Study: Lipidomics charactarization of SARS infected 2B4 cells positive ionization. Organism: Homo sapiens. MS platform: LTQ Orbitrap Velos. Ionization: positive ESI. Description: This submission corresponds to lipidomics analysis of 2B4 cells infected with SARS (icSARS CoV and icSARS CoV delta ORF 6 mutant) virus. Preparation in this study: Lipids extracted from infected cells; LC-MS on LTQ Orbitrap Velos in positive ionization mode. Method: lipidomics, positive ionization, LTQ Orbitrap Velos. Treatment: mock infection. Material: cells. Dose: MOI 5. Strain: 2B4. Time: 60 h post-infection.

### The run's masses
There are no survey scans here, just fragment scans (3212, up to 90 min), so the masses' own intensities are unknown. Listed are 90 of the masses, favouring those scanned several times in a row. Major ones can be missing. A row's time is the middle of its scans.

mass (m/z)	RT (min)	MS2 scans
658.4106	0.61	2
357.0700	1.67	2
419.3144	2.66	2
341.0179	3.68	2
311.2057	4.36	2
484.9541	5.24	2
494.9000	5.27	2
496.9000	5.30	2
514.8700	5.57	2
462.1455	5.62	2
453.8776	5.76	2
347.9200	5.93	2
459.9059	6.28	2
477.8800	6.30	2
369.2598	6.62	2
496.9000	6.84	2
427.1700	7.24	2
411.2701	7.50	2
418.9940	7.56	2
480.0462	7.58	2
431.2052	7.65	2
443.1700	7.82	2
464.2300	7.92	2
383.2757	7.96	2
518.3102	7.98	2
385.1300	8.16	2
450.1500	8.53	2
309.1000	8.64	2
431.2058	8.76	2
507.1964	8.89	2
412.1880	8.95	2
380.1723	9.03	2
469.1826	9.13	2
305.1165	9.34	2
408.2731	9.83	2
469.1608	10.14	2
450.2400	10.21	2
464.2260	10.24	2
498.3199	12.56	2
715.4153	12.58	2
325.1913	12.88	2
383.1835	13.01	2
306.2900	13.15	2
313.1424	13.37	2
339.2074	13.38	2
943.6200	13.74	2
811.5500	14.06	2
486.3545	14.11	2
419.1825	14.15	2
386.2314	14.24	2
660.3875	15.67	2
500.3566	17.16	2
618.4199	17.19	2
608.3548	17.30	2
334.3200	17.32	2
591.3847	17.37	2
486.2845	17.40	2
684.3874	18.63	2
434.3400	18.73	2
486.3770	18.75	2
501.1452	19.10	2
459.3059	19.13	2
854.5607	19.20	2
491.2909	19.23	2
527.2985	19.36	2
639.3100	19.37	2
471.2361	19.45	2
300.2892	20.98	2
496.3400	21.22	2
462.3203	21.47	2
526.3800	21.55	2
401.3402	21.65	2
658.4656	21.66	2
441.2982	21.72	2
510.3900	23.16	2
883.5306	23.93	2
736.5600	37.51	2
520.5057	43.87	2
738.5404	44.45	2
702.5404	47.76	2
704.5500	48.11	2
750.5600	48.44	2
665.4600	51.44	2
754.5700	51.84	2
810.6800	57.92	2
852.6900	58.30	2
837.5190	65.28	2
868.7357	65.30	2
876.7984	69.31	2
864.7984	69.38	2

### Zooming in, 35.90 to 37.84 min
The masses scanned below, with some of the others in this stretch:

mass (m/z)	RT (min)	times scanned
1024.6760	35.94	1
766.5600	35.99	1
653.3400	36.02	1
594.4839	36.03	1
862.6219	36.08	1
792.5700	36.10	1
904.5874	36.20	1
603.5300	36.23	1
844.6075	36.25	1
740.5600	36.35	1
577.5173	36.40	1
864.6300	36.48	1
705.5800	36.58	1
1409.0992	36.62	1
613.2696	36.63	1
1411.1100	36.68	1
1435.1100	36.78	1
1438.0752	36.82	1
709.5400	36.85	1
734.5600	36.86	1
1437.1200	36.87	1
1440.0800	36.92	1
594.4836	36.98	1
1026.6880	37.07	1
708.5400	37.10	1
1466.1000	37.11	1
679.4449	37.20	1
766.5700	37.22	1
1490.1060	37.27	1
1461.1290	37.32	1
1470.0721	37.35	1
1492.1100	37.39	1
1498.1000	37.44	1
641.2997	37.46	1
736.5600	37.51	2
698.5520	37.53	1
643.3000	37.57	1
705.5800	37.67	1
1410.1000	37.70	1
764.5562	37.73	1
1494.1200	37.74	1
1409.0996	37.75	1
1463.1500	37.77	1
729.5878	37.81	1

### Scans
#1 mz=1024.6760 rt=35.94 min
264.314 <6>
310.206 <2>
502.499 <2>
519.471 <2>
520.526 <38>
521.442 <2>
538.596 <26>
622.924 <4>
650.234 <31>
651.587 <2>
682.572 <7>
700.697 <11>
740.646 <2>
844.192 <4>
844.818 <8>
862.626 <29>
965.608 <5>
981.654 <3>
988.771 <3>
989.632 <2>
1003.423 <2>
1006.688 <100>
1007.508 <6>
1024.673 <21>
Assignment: Ion formula probably C52H98NO18+. This scan alone may not settle the call. Much of the strong signal is not assigned to this ion.

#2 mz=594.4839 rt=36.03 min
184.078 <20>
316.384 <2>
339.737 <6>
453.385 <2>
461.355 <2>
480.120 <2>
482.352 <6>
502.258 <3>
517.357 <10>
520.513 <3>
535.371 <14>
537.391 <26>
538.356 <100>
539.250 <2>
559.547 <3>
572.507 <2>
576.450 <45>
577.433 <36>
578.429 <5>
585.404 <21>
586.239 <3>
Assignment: The ion is C32H69NO6P+. This scan alone may not settle the call. Much of the strong signal is not assigned to this ion.

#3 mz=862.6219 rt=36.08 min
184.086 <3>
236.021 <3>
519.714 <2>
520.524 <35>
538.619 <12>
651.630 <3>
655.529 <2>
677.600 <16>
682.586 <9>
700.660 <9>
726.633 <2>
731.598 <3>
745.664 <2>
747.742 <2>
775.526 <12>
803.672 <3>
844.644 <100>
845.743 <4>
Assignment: Ion formula probably C46H88NO13+. This scan alone may not settle the call. Much of the strong signal is not assigned to this ion.

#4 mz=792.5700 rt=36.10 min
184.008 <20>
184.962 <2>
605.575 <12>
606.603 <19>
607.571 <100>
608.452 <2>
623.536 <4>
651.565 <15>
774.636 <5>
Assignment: Lipid: PS 36:0 (C42H82NO10P, [M+H]+).
Fragment ions:
- 651.565 = C37H80O6P+
- 607.571 = C39H75O4+

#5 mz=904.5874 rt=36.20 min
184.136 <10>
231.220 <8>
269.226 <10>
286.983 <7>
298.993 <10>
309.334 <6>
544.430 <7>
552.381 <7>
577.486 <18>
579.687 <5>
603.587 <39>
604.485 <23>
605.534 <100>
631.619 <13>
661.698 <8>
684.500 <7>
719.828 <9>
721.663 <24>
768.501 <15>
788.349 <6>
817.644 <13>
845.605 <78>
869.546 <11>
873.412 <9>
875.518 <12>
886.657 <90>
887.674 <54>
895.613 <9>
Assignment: Ion formula probably C47H87NO13P+.
Fragment ions:
- 869.546 = C47H82O12P+ loss of H2O + NH3
- 605.534 = C35H73O7+
- 604.485 = C37H67NO3P+
- 577.486 = C36H65O5+
- 552.381 = C31H55NO5P+
- 269.226 = C20H29+

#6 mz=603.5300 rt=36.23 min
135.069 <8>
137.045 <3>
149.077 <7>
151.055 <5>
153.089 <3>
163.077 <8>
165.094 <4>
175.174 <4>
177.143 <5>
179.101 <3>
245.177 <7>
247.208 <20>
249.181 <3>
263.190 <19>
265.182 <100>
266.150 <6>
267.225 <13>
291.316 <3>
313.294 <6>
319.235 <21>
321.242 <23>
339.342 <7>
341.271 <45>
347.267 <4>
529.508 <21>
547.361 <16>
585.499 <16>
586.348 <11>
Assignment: Likely formula C39H72O5 ([M+H-H2O]+, ion C39H71O4+). This scan alone may not settle the call.
Fragment ions:
- 341.271 = C20H37O4+
- 321.242 = C20H33O3+
- 265.182 = C16H25O3+
- 245.177 = C13H25O4+
- 163.077 = C10H11O2+
- 151.055 = C12H7+

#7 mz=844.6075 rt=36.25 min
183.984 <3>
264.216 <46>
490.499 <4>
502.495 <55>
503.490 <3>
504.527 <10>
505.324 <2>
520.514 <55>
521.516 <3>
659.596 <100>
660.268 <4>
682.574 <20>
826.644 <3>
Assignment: A weak lead: Hex2Cer 34:1;O2, C46H87NO13, [M+H-H2O]+. This scan alone may not settle the call.
Fragment ions:
- 682.574 = C44H76NO4+
- 659.596 = C43H79O4+
- 520.514 = C34H66NO2+
- 502.495 = C34H64NO+
- 264.216 = C13H30NO4+

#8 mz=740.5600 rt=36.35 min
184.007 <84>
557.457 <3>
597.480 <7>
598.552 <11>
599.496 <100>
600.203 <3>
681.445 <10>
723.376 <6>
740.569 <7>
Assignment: A weak lead: PC O-34:4, C42H78NO7P, [M+H]+. This scan alone may not settle the call.

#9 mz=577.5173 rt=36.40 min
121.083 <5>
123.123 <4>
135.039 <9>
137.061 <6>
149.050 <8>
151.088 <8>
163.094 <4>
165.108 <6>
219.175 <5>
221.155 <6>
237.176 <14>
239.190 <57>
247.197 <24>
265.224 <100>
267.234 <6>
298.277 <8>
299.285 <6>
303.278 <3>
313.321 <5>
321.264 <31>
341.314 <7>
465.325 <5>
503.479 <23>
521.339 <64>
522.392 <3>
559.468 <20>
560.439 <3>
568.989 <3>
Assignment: Ion formula probably C37H69O4+. This scan alone may not settle the call. Much of the strong signal is not assigned to this ion.

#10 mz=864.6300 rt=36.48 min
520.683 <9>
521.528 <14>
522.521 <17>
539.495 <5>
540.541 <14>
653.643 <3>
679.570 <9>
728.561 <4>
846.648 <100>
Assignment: Ion formula probably C46H88NO13+. What was isolated is the M+2 isotope of that ion.

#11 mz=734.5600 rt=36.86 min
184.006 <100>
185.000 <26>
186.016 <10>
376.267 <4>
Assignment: Candidate ion formulas, none certain: C40H81NO8P+, score 0.19; C40H82NO6P2+, score 0.14.

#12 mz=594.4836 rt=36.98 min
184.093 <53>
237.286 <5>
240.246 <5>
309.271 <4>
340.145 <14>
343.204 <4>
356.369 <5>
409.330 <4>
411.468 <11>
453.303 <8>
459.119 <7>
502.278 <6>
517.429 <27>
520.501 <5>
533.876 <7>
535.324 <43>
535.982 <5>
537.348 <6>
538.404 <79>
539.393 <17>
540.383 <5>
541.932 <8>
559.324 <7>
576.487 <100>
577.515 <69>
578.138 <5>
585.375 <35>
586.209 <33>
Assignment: Ion formula probably C32H69NO6P+. This scan alone may not settle the call. Much of the strong signal is not assigned to this ion.

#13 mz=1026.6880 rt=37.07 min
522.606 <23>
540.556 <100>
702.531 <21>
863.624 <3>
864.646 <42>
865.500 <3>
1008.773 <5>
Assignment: Ion formula probably C52H100NO18+. This scan alone may not settle the call. Much of the strong signal is not assigned to this ion.

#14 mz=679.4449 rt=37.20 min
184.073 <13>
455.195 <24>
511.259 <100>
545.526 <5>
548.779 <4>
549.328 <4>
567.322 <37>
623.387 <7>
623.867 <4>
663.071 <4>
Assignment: Likely formula C42H63O5P ([M+H]+, ion C42H64O5P+).
Fragment ions:
- 623.387 = C38H56O5P+ loss of C4H8
- 567.322 = C34H48O5P+
- 511.259 = C30H40O5P+
- 455.195 = C26H32O5P+

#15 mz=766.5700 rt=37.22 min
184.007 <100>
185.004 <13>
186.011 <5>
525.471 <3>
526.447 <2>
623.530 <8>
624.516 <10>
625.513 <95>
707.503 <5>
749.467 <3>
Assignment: Ion formula probably C44H81NO7P+. This scan alone may not settle the call.
Fragment ions:
- 707.503 = C41H72O7P+ loss of C3H9N

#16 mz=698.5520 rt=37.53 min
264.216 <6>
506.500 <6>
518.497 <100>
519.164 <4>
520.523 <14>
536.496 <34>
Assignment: Likely the lipid HexCer 34:2;O2 (C40H75NO8, [M+H]+). This scan alone may not settle the call.
Fragment ions:
- 518.497 = C34H64NO2+
- 264.216 = C13H30NO4+

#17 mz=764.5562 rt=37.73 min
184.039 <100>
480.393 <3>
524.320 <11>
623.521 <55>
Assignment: Ion formula probably C44H79NO7P+. This scan alone may not settle the call.

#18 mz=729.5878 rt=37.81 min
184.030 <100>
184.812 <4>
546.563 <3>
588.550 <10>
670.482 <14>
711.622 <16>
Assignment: Likely formula C41H81N2O6P ([M+H]+, ion C41H82N2O6P+). This scan alone may not settle the call.

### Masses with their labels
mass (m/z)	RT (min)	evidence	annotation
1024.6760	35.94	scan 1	tentatively C52H98NO18+ (the spectrum may be mixed)
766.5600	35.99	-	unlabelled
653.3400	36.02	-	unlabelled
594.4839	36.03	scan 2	probably C32H69NO6P+ (the spectrum may be mixed)
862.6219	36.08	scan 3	tentatively C46H88NO13+ (the spectrum may be mixed)
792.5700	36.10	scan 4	PS 36:0, C42H82NO10P [M+H]+
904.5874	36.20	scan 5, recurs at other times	tentatively C47H87NO13P+ (perhaps background, or a peak's tail)
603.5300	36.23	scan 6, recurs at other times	probably C39H72O5 [M+H-H2O]+ (perhaps background, or a peak's tail)
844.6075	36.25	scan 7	tentatively Hex2Cer 34:1;O2, C46H87NO13 [M+H-H2O]+
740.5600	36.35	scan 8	tentatively PC O-34:4, C42H78NO7P [M+H]+
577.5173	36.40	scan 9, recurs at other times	tentatively C37H69O4+ (the spectrum may be mixed) (perhaps background, or a peak's tail)
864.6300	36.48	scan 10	perhaps an isotope peak of C46H88NO13+
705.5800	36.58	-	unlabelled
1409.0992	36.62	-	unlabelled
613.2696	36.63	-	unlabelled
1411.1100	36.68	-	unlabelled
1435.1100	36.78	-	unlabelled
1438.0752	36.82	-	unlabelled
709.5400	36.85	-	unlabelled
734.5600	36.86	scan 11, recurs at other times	unlabelled (perhaps background, or a peak's tail)
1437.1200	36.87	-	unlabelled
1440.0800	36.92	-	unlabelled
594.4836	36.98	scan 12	tentatively C32H69NO6P+ (the spectrum may be mixed)
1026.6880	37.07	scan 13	tentatively C52H100NO18+ (the spectrum may be mixed)
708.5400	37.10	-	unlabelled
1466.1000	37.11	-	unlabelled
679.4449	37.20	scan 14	probably C42H63O5P [M+H]+
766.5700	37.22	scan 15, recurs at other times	tentatively C44H81NO7P+ (perhaps background, or a peak's tail)
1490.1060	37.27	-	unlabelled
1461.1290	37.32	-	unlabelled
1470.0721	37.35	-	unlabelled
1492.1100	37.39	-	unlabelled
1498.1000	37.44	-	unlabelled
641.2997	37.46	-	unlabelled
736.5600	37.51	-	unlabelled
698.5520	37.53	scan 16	likely HexCer 34:2;O2, C40H75NO8 [M+H]+
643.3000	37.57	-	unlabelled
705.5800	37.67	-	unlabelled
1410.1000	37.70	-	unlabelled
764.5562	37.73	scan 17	tentatively C44H79NO7P+
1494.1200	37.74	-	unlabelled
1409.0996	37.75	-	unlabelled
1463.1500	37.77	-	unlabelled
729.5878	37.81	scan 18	probably C41H81N2O6P [M+H]+